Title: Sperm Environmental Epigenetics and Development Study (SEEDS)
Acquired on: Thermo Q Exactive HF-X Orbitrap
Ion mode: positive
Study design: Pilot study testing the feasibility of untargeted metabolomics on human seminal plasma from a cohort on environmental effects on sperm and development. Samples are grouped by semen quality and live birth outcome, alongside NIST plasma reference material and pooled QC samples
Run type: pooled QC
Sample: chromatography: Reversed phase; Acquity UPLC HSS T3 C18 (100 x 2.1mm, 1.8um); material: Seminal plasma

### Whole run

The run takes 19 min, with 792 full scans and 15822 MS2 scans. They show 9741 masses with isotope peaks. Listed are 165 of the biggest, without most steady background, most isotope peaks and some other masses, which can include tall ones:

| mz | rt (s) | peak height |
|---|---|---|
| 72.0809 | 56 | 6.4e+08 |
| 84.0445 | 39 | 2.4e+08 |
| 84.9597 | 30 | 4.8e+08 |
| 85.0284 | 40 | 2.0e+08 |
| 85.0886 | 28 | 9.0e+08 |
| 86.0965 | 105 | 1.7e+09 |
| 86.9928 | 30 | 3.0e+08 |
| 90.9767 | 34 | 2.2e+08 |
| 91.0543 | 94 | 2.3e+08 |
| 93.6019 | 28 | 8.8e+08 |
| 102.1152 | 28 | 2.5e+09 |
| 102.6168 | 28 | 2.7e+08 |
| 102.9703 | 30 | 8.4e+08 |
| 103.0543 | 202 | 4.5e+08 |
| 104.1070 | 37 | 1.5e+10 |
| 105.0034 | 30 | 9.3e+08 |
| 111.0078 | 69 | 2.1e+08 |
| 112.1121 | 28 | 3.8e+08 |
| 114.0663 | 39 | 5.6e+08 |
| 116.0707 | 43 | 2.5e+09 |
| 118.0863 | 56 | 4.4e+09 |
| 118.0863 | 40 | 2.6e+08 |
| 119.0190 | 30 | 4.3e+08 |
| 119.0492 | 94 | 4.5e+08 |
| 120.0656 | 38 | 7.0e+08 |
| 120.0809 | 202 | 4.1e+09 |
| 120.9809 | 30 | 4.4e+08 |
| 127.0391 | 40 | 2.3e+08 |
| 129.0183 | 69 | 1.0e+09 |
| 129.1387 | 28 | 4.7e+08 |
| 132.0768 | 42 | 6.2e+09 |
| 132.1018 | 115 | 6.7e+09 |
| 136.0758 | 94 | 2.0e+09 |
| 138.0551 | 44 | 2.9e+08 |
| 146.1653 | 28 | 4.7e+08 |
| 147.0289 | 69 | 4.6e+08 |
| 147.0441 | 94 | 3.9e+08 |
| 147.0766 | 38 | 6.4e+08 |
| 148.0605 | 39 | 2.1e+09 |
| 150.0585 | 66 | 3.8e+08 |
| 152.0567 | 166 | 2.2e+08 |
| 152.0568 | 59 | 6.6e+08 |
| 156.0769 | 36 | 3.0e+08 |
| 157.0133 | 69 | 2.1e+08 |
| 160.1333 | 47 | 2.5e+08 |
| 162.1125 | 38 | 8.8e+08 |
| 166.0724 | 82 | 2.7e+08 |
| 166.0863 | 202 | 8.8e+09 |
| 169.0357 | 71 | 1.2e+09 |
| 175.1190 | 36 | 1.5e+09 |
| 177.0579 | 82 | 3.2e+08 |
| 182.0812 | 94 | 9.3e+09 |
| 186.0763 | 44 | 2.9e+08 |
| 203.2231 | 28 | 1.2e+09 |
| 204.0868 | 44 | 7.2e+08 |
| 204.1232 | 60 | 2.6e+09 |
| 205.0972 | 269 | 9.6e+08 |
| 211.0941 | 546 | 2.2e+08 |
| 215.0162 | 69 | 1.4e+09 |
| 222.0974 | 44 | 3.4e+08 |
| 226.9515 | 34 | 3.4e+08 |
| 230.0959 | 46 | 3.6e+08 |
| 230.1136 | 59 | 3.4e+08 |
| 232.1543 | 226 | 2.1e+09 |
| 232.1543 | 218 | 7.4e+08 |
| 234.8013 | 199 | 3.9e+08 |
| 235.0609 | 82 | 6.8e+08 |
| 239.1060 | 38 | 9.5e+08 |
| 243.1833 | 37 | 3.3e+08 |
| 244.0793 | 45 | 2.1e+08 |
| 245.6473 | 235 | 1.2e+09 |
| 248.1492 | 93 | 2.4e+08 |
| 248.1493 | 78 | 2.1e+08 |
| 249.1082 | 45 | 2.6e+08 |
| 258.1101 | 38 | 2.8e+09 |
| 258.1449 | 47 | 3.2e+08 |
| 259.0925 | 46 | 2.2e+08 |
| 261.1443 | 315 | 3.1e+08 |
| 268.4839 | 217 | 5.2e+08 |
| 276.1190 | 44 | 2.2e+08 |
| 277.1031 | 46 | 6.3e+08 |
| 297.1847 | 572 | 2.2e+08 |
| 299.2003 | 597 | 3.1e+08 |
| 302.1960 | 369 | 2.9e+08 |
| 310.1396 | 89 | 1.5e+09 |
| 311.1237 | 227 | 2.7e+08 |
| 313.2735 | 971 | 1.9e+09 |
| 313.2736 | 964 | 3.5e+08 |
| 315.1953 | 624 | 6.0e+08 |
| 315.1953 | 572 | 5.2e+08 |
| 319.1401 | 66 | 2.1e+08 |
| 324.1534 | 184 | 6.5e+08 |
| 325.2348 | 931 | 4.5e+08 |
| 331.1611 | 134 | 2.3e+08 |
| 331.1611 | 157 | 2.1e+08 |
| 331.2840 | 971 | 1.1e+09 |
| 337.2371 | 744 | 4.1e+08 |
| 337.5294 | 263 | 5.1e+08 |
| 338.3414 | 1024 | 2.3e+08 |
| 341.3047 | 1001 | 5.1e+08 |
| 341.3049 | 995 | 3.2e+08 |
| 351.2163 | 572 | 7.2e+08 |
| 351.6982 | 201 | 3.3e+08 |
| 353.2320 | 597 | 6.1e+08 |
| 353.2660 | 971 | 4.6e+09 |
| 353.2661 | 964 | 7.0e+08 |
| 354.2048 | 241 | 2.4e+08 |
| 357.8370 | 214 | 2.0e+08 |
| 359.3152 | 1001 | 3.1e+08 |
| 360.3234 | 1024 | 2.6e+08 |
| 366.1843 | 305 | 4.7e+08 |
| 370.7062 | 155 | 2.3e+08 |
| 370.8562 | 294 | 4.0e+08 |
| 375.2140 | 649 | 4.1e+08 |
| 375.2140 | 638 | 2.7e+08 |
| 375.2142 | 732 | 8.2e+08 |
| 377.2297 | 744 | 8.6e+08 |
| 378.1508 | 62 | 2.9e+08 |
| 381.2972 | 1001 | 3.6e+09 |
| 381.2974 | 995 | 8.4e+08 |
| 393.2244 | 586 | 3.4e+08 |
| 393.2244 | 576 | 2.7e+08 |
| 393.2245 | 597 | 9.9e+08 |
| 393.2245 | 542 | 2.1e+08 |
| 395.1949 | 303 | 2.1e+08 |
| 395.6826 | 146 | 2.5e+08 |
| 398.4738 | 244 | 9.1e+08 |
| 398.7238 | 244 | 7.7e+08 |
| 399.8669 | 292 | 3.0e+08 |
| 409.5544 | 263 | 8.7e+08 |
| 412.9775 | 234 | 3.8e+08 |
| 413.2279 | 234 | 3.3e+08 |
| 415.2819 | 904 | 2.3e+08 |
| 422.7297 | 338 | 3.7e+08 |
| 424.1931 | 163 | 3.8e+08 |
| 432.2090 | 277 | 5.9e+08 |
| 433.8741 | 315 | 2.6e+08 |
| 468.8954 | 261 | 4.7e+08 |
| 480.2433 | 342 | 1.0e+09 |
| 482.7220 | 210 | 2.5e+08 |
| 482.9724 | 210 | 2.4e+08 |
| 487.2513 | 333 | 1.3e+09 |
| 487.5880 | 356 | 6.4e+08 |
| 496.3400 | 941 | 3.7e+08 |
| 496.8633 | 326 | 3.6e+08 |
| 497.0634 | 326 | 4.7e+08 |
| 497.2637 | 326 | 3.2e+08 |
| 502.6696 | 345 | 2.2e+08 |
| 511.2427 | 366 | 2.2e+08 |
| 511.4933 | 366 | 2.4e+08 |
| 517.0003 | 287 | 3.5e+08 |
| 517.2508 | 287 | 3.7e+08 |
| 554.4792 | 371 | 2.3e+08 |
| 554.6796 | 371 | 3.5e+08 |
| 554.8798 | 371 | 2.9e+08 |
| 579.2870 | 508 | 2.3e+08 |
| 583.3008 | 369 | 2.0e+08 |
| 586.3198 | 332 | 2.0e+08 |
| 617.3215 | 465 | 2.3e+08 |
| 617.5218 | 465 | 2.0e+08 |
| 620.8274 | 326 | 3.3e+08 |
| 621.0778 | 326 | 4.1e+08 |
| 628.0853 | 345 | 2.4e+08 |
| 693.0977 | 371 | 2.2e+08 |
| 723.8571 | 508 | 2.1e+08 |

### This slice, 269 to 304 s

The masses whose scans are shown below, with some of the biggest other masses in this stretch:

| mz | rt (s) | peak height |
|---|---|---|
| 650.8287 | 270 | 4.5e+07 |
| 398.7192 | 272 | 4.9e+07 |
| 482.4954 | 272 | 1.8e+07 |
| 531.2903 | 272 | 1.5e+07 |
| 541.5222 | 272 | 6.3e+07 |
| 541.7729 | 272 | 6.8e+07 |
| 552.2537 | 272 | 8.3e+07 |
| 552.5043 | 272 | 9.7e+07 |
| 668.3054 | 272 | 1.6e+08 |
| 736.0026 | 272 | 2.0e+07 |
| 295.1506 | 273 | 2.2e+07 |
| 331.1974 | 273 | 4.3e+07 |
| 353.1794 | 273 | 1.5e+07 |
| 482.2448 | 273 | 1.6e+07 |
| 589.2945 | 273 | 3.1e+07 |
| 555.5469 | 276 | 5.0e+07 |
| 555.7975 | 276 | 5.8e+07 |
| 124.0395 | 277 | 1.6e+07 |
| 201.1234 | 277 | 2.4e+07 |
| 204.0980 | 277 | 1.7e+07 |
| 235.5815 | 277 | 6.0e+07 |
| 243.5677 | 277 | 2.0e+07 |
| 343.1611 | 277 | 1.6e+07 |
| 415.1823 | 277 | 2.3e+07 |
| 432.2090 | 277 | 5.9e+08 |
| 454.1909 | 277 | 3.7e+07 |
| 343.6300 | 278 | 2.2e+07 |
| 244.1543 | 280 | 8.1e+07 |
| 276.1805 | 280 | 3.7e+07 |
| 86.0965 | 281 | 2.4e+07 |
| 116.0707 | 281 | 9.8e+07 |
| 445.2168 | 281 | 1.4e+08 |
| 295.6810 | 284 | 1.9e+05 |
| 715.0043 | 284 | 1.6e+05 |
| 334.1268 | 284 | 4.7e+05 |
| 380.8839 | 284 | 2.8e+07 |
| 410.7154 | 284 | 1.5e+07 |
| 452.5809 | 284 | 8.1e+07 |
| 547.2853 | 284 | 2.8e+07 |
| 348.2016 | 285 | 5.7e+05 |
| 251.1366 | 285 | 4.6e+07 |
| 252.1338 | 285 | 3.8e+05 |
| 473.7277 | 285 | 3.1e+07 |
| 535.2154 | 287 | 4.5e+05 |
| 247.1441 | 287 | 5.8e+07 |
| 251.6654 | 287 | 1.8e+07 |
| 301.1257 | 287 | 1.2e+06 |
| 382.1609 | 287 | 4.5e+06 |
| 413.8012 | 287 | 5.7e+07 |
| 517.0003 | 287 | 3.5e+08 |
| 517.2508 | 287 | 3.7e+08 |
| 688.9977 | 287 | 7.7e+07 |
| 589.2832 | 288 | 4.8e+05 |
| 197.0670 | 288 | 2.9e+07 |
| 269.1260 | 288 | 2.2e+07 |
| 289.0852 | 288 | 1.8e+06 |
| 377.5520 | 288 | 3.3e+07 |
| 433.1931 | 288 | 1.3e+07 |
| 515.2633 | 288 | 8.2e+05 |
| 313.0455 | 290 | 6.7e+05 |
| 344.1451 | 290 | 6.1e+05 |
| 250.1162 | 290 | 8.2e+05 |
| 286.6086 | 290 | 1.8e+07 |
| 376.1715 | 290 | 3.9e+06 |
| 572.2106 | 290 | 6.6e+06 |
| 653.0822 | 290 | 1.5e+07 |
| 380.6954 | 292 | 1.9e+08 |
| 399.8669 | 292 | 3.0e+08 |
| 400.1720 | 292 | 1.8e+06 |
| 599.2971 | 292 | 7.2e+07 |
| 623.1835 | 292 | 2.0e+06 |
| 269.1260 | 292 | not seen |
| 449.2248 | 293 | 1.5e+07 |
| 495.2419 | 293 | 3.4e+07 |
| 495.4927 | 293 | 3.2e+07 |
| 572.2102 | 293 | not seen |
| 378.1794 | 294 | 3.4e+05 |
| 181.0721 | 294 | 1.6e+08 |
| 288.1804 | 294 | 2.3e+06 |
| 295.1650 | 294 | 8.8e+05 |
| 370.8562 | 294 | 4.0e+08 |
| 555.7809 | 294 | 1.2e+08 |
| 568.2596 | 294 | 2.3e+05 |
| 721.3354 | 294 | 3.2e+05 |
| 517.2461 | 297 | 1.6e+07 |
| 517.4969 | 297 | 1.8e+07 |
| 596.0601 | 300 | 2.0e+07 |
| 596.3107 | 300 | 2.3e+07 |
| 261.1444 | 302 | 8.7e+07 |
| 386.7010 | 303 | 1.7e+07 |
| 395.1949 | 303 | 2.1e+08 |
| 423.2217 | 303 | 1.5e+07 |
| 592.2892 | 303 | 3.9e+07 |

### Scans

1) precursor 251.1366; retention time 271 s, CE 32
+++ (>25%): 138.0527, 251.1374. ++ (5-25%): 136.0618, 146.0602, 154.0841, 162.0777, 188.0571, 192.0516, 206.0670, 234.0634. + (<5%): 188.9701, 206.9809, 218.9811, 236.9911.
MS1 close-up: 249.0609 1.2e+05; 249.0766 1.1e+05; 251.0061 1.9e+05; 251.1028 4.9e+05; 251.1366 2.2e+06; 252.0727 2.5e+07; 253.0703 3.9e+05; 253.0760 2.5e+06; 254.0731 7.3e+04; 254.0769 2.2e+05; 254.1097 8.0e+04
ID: Likely formula C11H20N2O3 ([M+Na]+, ion C11H20N2NaO3+). A better scan would help confirm this.
Assigned peaks: 138.0527: C5H9NNaO2+; 146.0602: C9H8NO+; 154.0841: C6H13NNaO2+; 251.1374: C11H20N2NaO3+ (precursor)
Candidates for C11H20N2O3 [M+Na]+, with the chance of each: Leucylproline, CC(C)CC(N)C(=O)N1CCCC1C(=O)O 0.09; H-Ile-Pro-OH, CCC(C)C(N)C(=O)N1CCCC1C(=O)O 0.08; Pro-ile, CCC(C)C(NC(=O)C1CCCN1)C(=O)O 0.06; not listed 0.77

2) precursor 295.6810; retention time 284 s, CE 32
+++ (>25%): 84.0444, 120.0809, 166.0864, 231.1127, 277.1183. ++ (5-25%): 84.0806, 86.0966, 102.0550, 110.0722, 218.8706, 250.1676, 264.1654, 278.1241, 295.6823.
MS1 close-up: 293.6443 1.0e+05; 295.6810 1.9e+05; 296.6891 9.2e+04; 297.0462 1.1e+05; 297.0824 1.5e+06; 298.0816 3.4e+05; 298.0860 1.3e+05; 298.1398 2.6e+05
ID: Low-mass fragments fit 86.0966 C5H12N+, 84.0806 C5H10N+, 84.0444 C4H6NO+. Often a marker: 86.0966 (leucine or isoleucine immonium), 84.0806 (lysine or pipecolate immonium), 84.0444 (glutamate or glutamine fragment); isomers are possible.

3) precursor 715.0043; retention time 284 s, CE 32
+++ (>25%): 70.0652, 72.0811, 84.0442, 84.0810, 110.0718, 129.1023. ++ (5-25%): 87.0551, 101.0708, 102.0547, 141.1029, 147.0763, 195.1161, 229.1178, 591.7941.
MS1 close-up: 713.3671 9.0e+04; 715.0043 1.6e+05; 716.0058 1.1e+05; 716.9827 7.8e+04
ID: Low-mass fragments fit 147.0763 C5H11N2O3+, 141.1029 C7H13N2O+, 129.1023 C6H13N2O+, 102.0547 C4H8NO2+, 101.0708 C4H9N2O+, 87.0551 C3H7N2O+, 84.0810 C5H10N+, 84.0442 C4H6NO+, 72.0811 C4H10N+, 70.0652 C4H8N+. Often a marker: 84.0810 (lysine or pipecolate immonium), 84.0442 (glutamate or glutamine fragment), 70.0652 (proline immonium); isomers are possible.

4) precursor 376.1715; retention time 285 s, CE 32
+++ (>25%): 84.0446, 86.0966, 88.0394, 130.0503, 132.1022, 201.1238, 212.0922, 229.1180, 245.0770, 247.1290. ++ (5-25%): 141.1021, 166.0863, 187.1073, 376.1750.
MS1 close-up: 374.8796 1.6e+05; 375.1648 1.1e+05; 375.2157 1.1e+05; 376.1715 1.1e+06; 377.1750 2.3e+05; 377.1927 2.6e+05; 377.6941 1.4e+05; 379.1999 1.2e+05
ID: [M+H]+ of C15H25N3O8; a weak lead is CC(C)CC(NC(=O)CCC(N)C(=O)O)C(=O)NC(CC(=O)O)C(=O)O or something close to it. Class: Carboxylic acids and derivatives.
Assigned peaks: 84.0446: C4H6NO+; 86.0966: C5H12N+; 88.0394: C3H6NO2+; 130.0503: C5H8NO3+; 132.1022: C6H14NO2+; 141.1021: C7H13N2O+; 166.0863: C9H12NO2+; 187.1073: C8H15N2O3+; 201.1238: C9H17N2O3+; 212.0922: C10H14NO4+; 229.1180: C10H17N2O4+; 245.0770: C9H13N2O6+; 247.1290: C10H19N2O5+; 376.1750: C15H26N3O8+ (precursor)

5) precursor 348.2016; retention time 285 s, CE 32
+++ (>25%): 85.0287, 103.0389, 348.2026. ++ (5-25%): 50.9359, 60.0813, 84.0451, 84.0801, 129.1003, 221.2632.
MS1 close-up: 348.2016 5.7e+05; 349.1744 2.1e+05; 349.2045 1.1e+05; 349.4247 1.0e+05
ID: Tentatively the lipid CAR 9:1;O3 (C16H29NO7, [M+H]+).
Assigned peaks: 60.0813: C3H10N+; 84.0451: C4H6NO+; 84.0801: C5H10N+; 85.0287: C4H5O2+; 103.0389: C4H7O3+; 348.2026: C16H30NO7+ (precursor)

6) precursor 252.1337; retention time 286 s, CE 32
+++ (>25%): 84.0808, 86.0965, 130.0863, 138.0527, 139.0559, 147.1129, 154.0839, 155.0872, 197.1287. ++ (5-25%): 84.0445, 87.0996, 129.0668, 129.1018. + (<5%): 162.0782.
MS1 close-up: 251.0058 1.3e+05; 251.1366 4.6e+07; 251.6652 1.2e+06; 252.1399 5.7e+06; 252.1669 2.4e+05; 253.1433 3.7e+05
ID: Low-mass fragments fit 147.1129 C6H15N2O2+, 130.0863 C6H12NO2+, 86.0965 C5H12N+, 84.0808 C5H10N+, 84.0445 C4H6NO+. Often a marker: 86.0965 (leucine or isoleucine immonium), 84.0808 (lysine or pipecolate immonium), 84.0445 (glutamate or glutamine fragment); isomers are possible. The spectrum may be mixed.

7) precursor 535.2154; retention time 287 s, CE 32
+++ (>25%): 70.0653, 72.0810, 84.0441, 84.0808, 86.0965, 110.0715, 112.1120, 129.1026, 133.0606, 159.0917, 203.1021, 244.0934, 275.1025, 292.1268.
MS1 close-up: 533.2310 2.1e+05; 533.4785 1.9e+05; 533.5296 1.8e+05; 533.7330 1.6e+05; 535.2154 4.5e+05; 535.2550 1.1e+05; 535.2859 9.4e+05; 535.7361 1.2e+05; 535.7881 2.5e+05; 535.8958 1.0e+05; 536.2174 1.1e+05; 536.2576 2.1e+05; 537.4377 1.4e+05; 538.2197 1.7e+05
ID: Tentative formulas, best first: C23H31N6O9+, score 0.09. Low-mass fragments fit 159.0917 C10H11N2+, 129.1026 C6H13N2O+, 112.1120 C7H14N+, 110.0715 C5H8N3+, 86.0965 C5H12N+, 84.0808 C5H10N+, 84.0441 C4H6NO+, 72.0810 C4H10N+, 70.0653 C4H8N+. Often a marker: 159.0917 (tryptophan immonium), 110.0715 (histidine immonium), 86.0965 (leucine or isoleucine immonium); isomers are possible. The spectrum may be mixed.

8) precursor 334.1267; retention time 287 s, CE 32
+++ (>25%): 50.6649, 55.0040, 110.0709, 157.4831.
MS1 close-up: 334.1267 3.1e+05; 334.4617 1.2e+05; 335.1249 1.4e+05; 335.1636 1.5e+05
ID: Tentative composition C15H21NNaO6+. This ion alone may not settle the call.

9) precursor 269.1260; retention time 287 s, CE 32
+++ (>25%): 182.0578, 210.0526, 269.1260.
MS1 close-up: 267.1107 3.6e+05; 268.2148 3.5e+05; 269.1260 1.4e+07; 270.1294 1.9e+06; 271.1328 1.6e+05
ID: Likely Hypaphorine, C[N+](C)(C)C(Cc1c[nH]c2ccccc12)C(=O)O (C14H18N2O2, [M+Na]+).
Assigned peaks: 182.0578: C10H9NNaO+; 210.0526: C11H9NNaO2+; 269.1260: C14H18N2NaO2+ (precursor)
Candidates, with the chance of each: Hypaphorine, C[N+](C)(C)C(Cc1c[nH]c2ccccc12)C(=O)O as [M+Na]+ 0.81; 3-(1H-indol-3-yl)-2-(propylamino)propanoic acid, CCCNC(Cc1c[nH]c2ccccc12)C(=O)O as [M+Na]+ 0.07; not listed 0.12

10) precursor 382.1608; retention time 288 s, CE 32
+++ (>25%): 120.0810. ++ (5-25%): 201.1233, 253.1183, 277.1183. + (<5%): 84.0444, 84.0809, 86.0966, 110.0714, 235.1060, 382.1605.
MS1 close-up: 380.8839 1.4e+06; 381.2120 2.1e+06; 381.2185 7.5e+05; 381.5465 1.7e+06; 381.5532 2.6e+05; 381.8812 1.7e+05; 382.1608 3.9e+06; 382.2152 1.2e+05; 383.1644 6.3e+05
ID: Likely formula C17H23N3O7 ([M+H]+, ion C17H24N3O7+). Class: Carboxylic acids and derivatives.
Assigned peaks: 86.0966: C5H12N+; 120.0810: C8H10N+; 201.1233: C9H17N2O3+; 253.1183: C12H17N2O4+; 277.1183: C14H17N2O4+; 382.1605: C17H24N3O7+ (precursor)
Candidates for C17H23N3O7 [M+H]+, with the chance of each: NC(CCC(=O)NC(Cc1ccccc1)C(=O)NC(CO)C(=O)O)C(=O)O (in silico) 0.22; not listed 0.78

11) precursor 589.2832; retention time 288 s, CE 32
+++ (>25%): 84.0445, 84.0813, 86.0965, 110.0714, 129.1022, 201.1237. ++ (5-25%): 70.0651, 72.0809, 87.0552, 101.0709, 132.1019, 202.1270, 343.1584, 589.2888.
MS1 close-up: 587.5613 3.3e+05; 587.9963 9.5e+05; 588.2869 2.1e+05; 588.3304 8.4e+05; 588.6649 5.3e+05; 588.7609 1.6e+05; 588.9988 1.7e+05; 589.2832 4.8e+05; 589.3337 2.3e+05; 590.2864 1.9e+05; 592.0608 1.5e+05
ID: Likely formula C24H40N6O11 ([M+H]+, ion C24H41N6O11+). Class: Carboxylic acids and derivatives. A better scan would help confirm this. The spectrum may be mixed.
Assigned peaks: 70.0651: C4H8N+; 72.0809: C4H10N+; 84.0445: C4H6NO+; 84.0813: C5H10N+; 86.0965: C5H12N+; 87.0552: C3H7N2O+; 101.0709: C4H9N2O+; 110.0714: C5H8N3+; 129.1022: C6H13N2O+; 132.1019: C6H14NO2+; 201.1237: C9H17N2O3+; 343.1584: C9H23N6O8+; 589.2888: C24H41N6O11+ (precursor)

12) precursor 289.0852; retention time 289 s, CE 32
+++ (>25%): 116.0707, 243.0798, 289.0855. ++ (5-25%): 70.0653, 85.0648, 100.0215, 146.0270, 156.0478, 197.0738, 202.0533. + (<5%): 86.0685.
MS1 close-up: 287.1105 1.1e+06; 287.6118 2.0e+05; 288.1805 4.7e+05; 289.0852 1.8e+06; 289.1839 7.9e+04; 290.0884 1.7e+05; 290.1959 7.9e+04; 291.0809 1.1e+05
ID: Likely formula C11H16N2O5S ([M+H]+, ion C11H17N2O5S+). Class: Carboxylic acids and derivatives.
Assigned peaks: 70.0653: C4H8N+; 85.0648: C5H9O+; 100.0215: C4H6NS+; 116.0707: C5H10NO2+; 146.0270: C5H8NO2S+; 156.0478: C7H10NOS+; 197.0738: C9H13N2OS+; 202.0533: C8H12NO3S+; 243.0798: C10H15N2O3S+; 289.0855: C11H17N2O5S+ (precursor)
Candidates for C11H16N2O5S [M+H]+, with the chance of each: CC1(C(=O)O)NC(C(=O)N2CCCC2C(=O)O)CS1 (in silico) 0.06; O=C(O)C1CSCC(C(=O)N2CCCC2C(=O)O)N1 (in silico) 0.05; not listed 0.89

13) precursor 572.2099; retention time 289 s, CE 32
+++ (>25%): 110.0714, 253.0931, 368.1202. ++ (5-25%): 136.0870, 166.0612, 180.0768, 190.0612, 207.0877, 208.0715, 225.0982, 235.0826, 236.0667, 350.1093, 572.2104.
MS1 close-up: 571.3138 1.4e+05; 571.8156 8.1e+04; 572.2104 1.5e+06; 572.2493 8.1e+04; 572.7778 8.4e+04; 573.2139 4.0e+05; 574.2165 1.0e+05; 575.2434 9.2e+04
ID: Likely formula C25H29N7O9 ([M+H]+, ion C25H30N7O9+). Class: Polypeptides.
Assigned peaks: 110.0714: C5H8N3+; 136.0870: C7H10N3+; 166.0612: C7H8N3O2+; 180.0768: C8H10N3O2+; 190.0612: C9H8N3O2+; 207.0877: C9H11N4O2+; 208.0715: C9H10N3O3+; 225.0982: C9H13N4O3+; 235.0826: C10H11N4O3+; 236.0667: C10H10N3O4+; 253.0931: C10H13N4O4+; 350.1093: C14H16N5O6+; 368.1202: C14H18N5O7+; 572.2104: C25H30N7O9+ (precursor)
Candidates for C25H29N7O9 [M+H]+, with the chance of each: NC(CC(=O)O)C(=O)NC(Cc1cnc[nH]1)C(=O)NC(CC(=O)O)C(=O)NC(Cc1c[nH]c2ccccc12)C(=O)O (in silico) 0.22; not listed 0.78

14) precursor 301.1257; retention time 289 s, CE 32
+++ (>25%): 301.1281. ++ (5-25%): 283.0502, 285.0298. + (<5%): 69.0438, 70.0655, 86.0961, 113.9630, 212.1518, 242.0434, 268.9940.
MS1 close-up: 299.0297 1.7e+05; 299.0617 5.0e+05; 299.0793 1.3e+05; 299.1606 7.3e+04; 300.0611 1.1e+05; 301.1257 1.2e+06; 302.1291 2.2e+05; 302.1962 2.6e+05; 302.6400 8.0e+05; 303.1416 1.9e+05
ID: Low-mass fragments fit 86.0961 C5H12N+, 70.0655 C4H8N+. Often a marker: 86.0961 (leucine or isoleucine immonium), 70.0655 (proline immonium); isomers are possible.

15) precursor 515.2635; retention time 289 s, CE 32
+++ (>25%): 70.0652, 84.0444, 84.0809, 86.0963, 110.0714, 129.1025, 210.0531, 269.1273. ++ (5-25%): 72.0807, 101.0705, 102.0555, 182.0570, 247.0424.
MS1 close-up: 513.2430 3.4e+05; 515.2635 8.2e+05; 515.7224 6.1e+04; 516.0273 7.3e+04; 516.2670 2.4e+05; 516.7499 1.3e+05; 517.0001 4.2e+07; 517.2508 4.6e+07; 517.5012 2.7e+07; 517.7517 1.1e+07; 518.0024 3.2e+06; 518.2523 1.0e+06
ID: Comes out with scan 9, and the two masses fit one molecule, C14H18N2O2, as [M+Na]+ there and [2M+Na]+ here. That would make the ion C28H36N4NaO4+.
Assigned peaks: 70.0652: C4H8N+; 72.0807: C4H10N+; 84.0444: C4H6NO+; 84.0809: C5H10N+; 86.0963: C5H12N+; 101.0705: C4H9N2O+; 102.0555: C4H8NO2+; 110.0714: C5H8N3+; 129.1025: C6H13N2O+; 210.0531: C11H9NNaO2+; 269.1273: C14H18N2NaO2+

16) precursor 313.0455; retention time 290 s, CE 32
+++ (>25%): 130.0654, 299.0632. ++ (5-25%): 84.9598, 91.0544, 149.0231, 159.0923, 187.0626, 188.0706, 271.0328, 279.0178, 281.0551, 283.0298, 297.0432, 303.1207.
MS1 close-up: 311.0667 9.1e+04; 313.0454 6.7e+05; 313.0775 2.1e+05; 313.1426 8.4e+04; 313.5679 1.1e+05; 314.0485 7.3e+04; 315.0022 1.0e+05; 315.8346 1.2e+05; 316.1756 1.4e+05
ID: Low-mass fragments fit 91.0544 C7H7+. Often a marker: 91.0544 (benzyl or tropylium); isomers are possible.

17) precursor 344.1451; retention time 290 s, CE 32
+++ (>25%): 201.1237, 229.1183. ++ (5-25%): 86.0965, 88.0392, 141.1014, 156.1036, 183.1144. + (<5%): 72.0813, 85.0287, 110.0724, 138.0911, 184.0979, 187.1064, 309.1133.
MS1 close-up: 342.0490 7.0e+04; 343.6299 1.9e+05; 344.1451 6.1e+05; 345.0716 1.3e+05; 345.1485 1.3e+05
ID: Likely formula C14H23N3O8 ([M+H-H2O]+, ion C14H22N3O7+).
Assigned peaks: 72.0813: C4H10N+; 86.0965: C5H12N+; 88.0392: C3H6NO2+; 141.1014: C7H13N2O+; 201.1237: C9H17N2O3+; 229.1183: C10H17N2O4+
Candidates for C14H23N3O8 [M+H-H2O]+, with the chance of each: Asp-Leu-Asp, CC(C)CC(NC(=O)C(N)CC(=O)O)C(=O)NC(CC(=O)O)C(=O)O 0.19; not listed 0.81

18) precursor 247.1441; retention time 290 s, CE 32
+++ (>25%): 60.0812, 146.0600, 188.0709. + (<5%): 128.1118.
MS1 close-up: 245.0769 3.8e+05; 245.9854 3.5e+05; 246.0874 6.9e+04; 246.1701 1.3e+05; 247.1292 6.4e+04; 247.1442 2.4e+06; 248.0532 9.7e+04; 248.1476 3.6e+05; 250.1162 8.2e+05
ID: Elutes with scan 9, and the two masses fit one molecule, C14H18N2O2, as [M+Na]+ there and [M+H]+ here. Without that clue: Likely Hypaphorine, C[N+](C)(C)C(Cc1c[nH]c2ccccc12)C(=O)O (C14H19N2O2, [M]+). Class: Carboxylic acids and derivatives.
Assigned peaks: 60.0812: C3H10N+ protonated trimethylamine; 146.0600: C9H8NO+; 188.0709: C11H10NO2+ from *C(Cc1c[nH]c2ccccc12)C(=O)O
Candidates for C14H19N2O2 [M]+, with the chance of each: Hypaphorine, C[N+](C)(C)C(Cc1c[nH]c2ccccc12)C(=O)O 0.90; not listed 0.10

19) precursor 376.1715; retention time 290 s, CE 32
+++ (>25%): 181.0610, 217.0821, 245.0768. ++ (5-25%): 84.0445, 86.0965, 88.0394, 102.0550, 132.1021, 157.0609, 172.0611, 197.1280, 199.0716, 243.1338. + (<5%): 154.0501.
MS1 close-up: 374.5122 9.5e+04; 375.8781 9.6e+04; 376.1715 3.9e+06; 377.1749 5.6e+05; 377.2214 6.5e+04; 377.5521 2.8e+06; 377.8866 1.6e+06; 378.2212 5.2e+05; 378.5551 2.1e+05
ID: Likely formula C15H25N3O8 ([M+H]+, ion C15H26N3O8+). Class: Polypeptides.
Assigned peaks: 84.0445: C4H6NO+; 86.0965: C5H12N+; 88.0394: C3H6NO2+; 102.0550: C4H8NO2+; 132.1021: C6H14NO2+; 154.0501: C7H8NO3+; 157.0609: C6H9N2O3+; 172.0611: C7H10NO4+; 181.0610: C8H9N2O3+; 197.1280: C10H17N2O2+; 199.0716: C8H11N2O4+; 217.0821: C8H13N2O5+; 243.1338: C11H19N2O4+; 245.0768: C9H13N2O6+
Candidates for C15H25N3O8 [M+H]+, with the chance of each: Asp-Glu-Leu, CC(C)CC(NC(=O)C(CCC(=O)O)NC(=O)C(N)CC(=O)O)C(=O)O 0.10; Asp-Glu-Ile, CCC(C)C(NC(=O)C(CCC(=O)O)NC(=O)C(N)CC(=O)O)C(=O)O 0.07; Glu-Asp-Ile, CCC(C)C(NC(=O)C(CC(=O)O)NC(=O)C(N)CCC(=O)O)C(=O)O 0.04; not listed 0.79

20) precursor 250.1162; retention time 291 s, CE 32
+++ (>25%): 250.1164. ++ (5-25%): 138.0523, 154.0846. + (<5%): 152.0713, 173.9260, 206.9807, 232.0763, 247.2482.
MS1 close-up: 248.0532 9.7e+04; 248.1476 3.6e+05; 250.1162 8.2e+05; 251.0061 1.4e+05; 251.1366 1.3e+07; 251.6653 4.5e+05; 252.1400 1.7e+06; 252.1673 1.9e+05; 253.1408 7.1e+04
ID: The ion is C10H17N3NaO3+. Class: Carboxylic acids and derivatives. This ion alone may not settle the call.
Assigned peaks: 138.0523: C5H9NNaO2+; 152.0713: C8H10NO2+; 154.0846: C6H13NNaO2+; 250.1164: C10H17N3NaO3+ (precursor)

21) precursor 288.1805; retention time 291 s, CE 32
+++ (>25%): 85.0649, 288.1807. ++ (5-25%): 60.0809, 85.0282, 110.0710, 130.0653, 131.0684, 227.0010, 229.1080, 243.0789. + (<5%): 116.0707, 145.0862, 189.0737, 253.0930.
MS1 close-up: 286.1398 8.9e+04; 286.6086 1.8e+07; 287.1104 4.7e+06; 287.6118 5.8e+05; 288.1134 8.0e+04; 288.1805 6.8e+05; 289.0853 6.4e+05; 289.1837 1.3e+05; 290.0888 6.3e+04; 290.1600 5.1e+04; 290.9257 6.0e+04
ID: Tentative composition C14H26NO5+.
Assigned peaks: 60.0809: C3H10N+; 85.0282: C4H5O2+; 85.0649: C5H9O+; 116.0707: C5H10NO2+; 130.0653: C9H8N+; 145.0862: C7H13O3+; 229.1080: C11H17O5+; 288.1807: C14H26NO5+ (precursor)
Candidates for C14H25NO5 [M+H]+, with the chance of each: C[N+](C)(C)CC(CC(=O)[O-])OC(=O)CC1CCCCO1 (in silico) 0.09; not listed 0.91

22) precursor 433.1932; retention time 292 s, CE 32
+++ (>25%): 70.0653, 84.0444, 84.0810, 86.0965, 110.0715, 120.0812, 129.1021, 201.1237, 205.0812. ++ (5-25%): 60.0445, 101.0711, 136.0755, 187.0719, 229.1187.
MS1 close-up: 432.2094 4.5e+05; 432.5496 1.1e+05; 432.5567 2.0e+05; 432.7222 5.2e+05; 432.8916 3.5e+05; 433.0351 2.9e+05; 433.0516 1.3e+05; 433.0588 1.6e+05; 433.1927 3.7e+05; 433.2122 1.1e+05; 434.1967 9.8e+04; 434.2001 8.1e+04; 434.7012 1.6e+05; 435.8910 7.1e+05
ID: Likely formula C17H28N4O9 ([M+H]+, ion C17H29N4O9+). Class: Polypeptides. A better scan would help confirm this. The spectrum may be mixed.
Assigned peaks: 60.0445: C2H6NO+; 70.0653: C4H8N+; 84.0444: C4H6NO+; 84.0810: C5H10N+; 86.0965: C5H12N+; 101.0711: C4H9N2O+; 110.0715: C5H8N3+; 120.0812: C8H10N+; 129.1021: C6H13N2O+; 136.0755: C8H10NO+; 187.0719: C7H11N2O4+; 201.1237: C9H17N2O3+; 205.0812: C7H13N2O5+; 229.1187: C10H17N2O4+

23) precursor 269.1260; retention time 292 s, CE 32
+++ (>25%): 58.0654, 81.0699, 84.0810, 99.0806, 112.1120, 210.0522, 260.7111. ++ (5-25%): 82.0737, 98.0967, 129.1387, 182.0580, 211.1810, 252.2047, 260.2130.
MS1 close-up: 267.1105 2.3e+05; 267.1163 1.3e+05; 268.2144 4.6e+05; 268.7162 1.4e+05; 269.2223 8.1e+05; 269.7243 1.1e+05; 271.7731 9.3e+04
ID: Likely Hypaphorine, C[N+](C)(C)C(Cc1c[nH]c2ccccc12)C(=O)O (C14H18N2O2, [M+Na]+). A better scan would help confirm this.
Assigned peaks: 58.0654: C3H8N+; 81.0699: C6H9+; 84.0810: C5H10N+; 98.0967: C6H12N+; 99.0806: C6H11O+; 112.1120: C7H14N+; 182.0580: C10H9NNaO+; 210.0522: C11H9NNaO2+
Candidates, with the chance of each: Hypaphorine, C[N+](C)(C)C(Cc1c[nH]c2ccccc12)C(=O)O as [M+Na]+ 0.74; 3-(1H-indol-3-yl)-2-(propylamino)propanoic acid, CCCNC(Cc1c[nH]c2ccccc12)C(=O)O as [M+Na]+ 0.05; not listed 0.21

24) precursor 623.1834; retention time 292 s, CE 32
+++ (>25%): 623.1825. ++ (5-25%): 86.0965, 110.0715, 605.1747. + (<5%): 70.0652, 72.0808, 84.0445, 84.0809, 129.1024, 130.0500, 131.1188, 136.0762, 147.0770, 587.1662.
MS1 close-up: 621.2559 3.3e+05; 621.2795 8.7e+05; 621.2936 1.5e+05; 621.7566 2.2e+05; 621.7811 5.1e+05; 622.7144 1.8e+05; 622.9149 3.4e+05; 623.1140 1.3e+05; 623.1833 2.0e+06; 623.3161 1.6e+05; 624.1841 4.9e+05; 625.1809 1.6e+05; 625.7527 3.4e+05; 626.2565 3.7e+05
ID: C24H28FN8O11+ fits the precursor's mass; [M+H]+ of C24H27FN8O11. Structure not assigned.
Assigned peaks: 70.0652: C4H8N+; 72.0808: C4H10N+; 84.0445: C4H6NO+; 84.0809: C5H10N+; 86.0965: C5H12N+; 110.0715: C5H8N3+; 129.1024: C6H13N2O+; 130.0500: C5H8NO3+; 131.1188: C6H15N2O+; 147.0770: C5H11N2O3+; 587.1662: C24H24FN8O9+; 605.1747: C24H26FN8O10+; 623.1825: C24H28FN8O11+ (precursor)

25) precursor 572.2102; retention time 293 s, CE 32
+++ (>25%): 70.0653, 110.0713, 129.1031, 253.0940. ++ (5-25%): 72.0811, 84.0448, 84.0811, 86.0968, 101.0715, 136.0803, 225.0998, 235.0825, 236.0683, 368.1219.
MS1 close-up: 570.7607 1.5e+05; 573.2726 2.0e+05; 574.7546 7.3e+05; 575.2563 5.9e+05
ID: Likely formula C25H29N7O9 ([M+H]+, ion C25H30N7O9+). A better scan would help confirm this.
Assigned peaks: 70.0653: C4H8N+; 72.0811: C4H10N+; 84.0448: C4H6NO+; 84.0811: C5H10N+; 86.0968: C5H12N+; 101.0715: C4H9N2O+; 110.0713: C5H8N3+; 129.1031: C6H13N2O+; 225.0998: C11H15NO4+•; 235.0825: C10H11N4O3+; 236.0683: C11H6N7+; 253.0940: C10H13N4O4+
Candidates for C25H29N7O9 [M+H]+, with the chance of each: NC(CC(=O)O)C(=O)NC(Cc1cnc[nH]1)C(=O)NC(CC(=O)O)C(=O)NC(Cc1c[nH]c2ccccc12)C(=O)O (in silico) 0.18; not listed 0.82

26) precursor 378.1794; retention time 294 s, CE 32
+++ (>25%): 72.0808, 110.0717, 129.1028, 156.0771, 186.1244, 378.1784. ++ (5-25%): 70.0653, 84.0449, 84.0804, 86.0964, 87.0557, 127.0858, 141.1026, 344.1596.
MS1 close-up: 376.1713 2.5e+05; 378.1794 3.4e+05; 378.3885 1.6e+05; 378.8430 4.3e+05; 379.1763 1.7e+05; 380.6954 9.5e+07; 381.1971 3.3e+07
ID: Low-mass fragments fit 156.0771 C6H10N3O2+, 141.1026 C7H13N2O+, 129.1028 C6H13N2O+, 110.0717 C5H8N3+, 87.0557 C3H7N2O+, 86.0964 C5H12N+, 84.0804 C5H10N+, 84.0449 C4H6NO+, 72.0808 C4H10N+, 70.0653 C4H8N+. Often a marker: 110.0717 (histidine immonium), 86.0964 (leucine or isoleucine immonium), 84.0804 (lysine or pipecolate immonium); isomers are possible. The spectrum may be mixed.

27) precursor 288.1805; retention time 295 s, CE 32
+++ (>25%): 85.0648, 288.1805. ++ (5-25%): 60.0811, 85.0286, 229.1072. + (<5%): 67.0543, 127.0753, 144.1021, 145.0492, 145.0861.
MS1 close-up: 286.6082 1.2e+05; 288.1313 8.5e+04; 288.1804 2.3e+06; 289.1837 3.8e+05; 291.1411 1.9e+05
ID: The ion is C14H26NO5+.
Assigned peaks: 60.0811: C3H10N+; 85.0286: C4H5O2+; 85.0648: C5H9O+; 144.1021: C7H14NO2+; 145.0861: C7H13O3+; 229.1072: C11H17O5+; 288.1805: C14H26NO5+ (precursor)

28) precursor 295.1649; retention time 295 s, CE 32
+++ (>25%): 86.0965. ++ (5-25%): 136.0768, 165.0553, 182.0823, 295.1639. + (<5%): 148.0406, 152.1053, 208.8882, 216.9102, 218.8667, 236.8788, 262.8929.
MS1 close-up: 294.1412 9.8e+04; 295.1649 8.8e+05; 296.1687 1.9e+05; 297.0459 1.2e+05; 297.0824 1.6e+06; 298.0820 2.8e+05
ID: [M+H]+ of C15H22N2O4; a weak lead is H-Leu-Tyr-OH, CC(C)CC(N)C(=O)NC(Cc1ccc(O)cc1)C(=O)O or something close to it. This spectrum alone may not be enough to confirm it.
Assigned peaks: 86.0965: C5H12N+; 165.0553: C9H9O3+; 182.0823: C9H12NO3+; 295.1639: C15H23N2O4+ (precursor)
Candidates for C15H22N2O4 [M+H]+, with the chance of each: H-Leu-Tyr-OH, CC(C)CC(N)C(=O)NC(Cc1ccc(O)cc1)C(=O)O 0.18; Ile-Tyr, CCC(C)C(N)C(=O)NC(Cc1ccc(O)cc1)C(=O)O 0.09; not listed 0.73

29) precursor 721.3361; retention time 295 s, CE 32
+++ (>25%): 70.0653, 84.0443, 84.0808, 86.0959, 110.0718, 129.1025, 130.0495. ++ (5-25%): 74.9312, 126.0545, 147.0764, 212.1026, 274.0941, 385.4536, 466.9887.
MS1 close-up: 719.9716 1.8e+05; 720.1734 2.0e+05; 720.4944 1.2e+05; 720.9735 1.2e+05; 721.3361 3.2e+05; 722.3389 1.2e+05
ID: Low-mass fragments fit 147.0764 C5H11N2O3+, 130.0495 C5H8NO3+, 129.1025 C6H13N2O+, 86.0959 C5H12N+, 84.0808 C5H10N+, 84.0443 C4H6NO+, 70.0653 C4H8N+. Often a marker: 86.0959 (leucine or isoleucine immonium), 84.0808 (lysine or pipecolate immonium), 84.0443 (glutamate or glutamine fragment); isomers are possible.

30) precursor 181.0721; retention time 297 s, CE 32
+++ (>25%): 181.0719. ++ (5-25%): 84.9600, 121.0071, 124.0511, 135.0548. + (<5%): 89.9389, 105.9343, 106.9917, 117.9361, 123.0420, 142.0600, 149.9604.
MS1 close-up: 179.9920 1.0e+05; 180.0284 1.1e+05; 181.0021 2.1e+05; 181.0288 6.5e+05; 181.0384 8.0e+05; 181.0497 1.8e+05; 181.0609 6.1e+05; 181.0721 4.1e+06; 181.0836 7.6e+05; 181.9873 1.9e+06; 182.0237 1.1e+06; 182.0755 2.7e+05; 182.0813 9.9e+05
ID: Likely Theophylline, Cn1c(=O)c2[nH]cnc2n(C)c1=O (C7H8N4O2, [M+H]+).

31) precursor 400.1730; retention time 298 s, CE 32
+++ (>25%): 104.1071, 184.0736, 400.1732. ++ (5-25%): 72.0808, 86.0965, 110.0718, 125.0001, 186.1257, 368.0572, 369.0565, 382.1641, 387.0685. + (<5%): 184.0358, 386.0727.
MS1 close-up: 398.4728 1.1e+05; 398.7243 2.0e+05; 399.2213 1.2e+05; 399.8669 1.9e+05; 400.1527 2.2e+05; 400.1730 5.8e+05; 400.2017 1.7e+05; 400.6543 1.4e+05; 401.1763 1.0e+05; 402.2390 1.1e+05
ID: Tentatively the lipid LPC 7:1;O2 (C15H30NO9P, [M+H]+). The spectrum may be mixed.
Assigned peaks: 72.0808: C4H10N+; 86.0965: C5H12N+; 104.1071: C5H14NO+; 125.0001: C2H6O4P+; 184.0736: C5H15NO4P+; 382.1641: C15H29NO8P+; 400.1732: C15H31NO9P+ (precursor)

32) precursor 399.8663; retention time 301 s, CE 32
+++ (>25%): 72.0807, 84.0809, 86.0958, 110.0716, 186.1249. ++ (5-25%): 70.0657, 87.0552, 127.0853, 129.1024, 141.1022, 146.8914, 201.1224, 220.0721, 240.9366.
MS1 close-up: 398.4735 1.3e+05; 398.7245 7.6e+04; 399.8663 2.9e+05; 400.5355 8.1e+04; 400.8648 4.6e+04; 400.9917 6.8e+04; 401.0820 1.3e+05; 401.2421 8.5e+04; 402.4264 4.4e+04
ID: Low-mass fragments fit 141.1022 C7H13N2O+, 129.1024 C6H13N2O+, 110.0716 C5H8N3+, 87.0552 C3H7N2O+, 84.0809 C5H10N+, 72.0807 C4H10N+, 70.0657 C4H8N+. Often a marker: 110.0716 (histidine immonium), 84.0809 (lysine or pipecolate immonium), 70.0657 (proline immonium); isomers are possible.

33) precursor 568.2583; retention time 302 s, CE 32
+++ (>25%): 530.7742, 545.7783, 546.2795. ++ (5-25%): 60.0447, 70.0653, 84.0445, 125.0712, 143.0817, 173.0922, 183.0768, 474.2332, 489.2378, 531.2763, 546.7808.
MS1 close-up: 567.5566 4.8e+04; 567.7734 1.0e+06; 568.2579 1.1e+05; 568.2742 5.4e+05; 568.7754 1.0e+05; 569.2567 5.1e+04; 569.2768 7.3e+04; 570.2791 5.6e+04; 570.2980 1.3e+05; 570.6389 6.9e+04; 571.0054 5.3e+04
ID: Low-mass fragments fit 173.0922 C7H13N2O3+, 143.0817 C6H11N2O2+, 125.0712 C6H9N2O+, 84.0445 C4H6NO+, 70.0653 C4H8N+, 60.0447 C2H6NO+. Often a marker: 70.0653 (proline immonium); isomers are possible. The spectrum may be mixed.

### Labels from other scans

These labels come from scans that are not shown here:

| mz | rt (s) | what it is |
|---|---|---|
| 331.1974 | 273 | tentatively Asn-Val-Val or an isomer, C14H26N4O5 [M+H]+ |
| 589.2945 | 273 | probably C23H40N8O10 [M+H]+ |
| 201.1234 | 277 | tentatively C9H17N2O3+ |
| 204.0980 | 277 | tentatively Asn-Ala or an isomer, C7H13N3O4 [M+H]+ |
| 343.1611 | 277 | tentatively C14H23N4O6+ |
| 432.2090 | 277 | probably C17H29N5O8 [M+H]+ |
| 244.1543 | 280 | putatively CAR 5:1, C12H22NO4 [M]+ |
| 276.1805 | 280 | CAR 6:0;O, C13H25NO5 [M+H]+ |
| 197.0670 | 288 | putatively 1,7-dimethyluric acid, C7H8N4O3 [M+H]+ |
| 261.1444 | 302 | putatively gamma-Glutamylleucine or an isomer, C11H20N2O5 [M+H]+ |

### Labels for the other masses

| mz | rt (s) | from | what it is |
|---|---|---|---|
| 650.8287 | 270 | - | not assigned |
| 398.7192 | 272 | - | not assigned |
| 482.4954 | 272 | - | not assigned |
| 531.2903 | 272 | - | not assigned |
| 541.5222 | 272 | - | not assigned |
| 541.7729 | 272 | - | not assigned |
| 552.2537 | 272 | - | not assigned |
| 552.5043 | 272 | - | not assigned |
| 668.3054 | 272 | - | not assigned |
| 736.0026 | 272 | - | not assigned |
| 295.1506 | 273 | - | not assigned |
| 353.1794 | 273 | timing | probably [M+Na]+ of the molecule that gives 331.1974 (tentatively Asn-Val-Val or an isomer) |
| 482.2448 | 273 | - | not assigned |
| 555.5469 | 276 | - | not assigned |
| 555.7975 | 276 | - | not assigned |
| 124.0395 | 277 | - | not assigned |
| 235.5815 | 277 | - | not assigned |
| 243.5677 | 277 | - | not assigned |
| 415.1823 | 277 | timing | probably [M+H-NH3]+ of the molecule that gives 432.2090 (C17H29N5O8) |
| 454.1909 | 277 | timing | probably [M+Na]+ of the molecule that gives 432.2090 (C17H29N5O8) |
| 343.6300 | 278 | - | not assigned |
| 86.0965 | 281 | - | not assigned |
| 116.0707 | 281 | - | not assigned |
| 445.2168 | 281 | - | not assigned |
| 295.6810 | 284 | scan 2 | not assigned |
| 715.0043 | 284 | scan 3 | not assigned |
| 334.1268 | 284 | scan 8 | tentatively C15H21NNaO6+ |
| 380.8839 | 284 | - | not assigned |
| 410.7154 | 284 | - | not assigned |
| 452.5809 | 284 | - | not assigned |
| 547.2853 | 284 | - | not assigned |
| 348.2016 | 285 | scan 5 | tentatively CAR 9:1;O3, C16H29NO7 [M+H]+ |
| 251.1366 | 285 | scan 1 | probably C11H20N2O3 [M+Na]+ |
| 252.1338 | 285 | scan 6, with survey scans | probably an isotope peak of 251.1366 |
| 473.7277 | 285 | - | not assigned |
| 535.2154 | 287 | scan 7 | not assigned |
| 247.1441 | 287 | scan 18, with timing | likely Hypaphorine, C14H19N2O2 [M]+, though it may just be [M+H]+ of the molecule that gives 269.1260 (likely Hypaphorine) |
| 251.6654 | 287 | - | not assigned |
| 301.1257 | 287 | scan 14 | not assigned |
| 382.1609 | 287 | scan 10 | probably C17H23N3O7 [M+H]+ |
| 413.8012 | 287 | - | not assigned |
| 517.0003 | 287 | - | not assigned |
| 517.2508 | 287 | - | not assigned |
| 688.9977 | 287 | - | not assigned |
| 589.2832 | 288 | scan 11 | probably C24H40N6O11 [M+H]+ (the spectrum may be mixed) |
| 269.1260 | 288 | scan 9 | likely Hypaphorine, C14H18N2O2 [M+Na]+ |
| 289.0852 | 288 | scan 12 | probably C11H16N2O5S [M+H]+ |
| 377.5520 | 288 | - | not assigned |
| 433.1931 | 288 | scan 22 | probably C17H28N4O9 [M+H]+ (the spectrum may be mixed) |
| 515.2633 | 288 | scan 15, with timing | probably [2M+Na]+ of the molecule that gives 269.1260 (likely Hypaphorine) |
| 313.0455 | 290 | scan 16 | not assigned |
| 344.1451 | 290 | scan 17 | probably C14H23N3O8 [M+H-H2O]+ |
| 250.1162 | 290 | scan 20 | probably C10H17N3NaO3+ |
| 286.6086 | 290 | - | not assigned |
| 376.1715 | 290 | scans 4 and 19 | tentatively CC(C)CC(NC(=O)CCC(N)C(=O)O)C(=O)NC(CC(=O)O)C(=O)O or an isomer, C15H25N3O8 [M+H]+ |
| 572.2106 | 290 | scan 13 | probably C25H29N7O9 [M+H]+ |
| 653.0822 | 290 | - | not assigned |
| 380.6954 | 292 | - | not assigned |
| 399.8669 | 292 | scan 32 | not assigned |
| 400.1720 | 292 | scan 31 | tentatively LPC 7:1;O2, C15H30NO9P [M+H]+ (the spectrum may be mixed) |
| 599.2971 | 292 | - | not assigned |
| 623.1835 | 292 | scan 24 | probably C24H27FN8O11 [M+H]+ |
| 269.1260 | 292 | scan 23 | likely Hypaphorine, C14H18N2O2 [M+Na]+ (not in the survey scan, so doubtful) |
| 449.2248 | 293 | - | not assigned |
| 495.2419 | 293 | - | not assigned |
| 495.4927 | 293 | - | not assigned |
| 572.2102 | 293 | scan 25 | probably C25H29N7O9 [M+H]+ (not in the survey scan, so doubtful) |
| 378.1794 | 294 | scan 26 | not assigned |
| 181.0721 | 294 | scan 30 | likely Theophylline, C7H8N4O2 [M+H]+ |
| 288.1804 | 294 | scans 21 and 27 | tentatively C14H26NO5+ |
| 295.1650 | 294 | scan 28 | tentatively H-Leu-Tyr-OH or an isomer, C15H22N2O4 [M+H]+ |
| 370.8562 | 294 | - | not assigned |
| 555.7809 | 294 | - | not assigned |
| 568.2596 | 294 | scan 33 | not assigned |
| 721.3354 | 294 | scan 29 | not assigned |
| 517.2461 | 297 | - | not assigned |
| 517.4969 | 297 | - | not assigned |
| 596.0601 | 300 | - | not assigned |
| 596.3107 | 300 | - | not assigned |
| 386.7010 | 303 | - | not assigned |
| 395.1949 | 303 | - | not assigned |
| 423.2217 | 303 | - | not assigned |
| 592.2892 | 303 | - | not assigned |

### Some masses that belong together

- At 273 s, 2 masses probably come from one molecule, tentatively Asn-Val-Val or an isomer (C14H26N4O5): 331.1974 [M+H]+ and 353.1794 [M+Na]+.
- At 277 s, 3 masses probably come from one molecule, C17H29N5O8: 432.2090 [M+H]+, 454.1909 [M+Na]+ and 415.1823 [M+H-NH3]+.
- At 288 s, 2 masses probably come from one molecule, likely Hypaphorine (C14H18N2O2): 269.1260 [M+Na]+ and 515.2633 [2M+Na]+.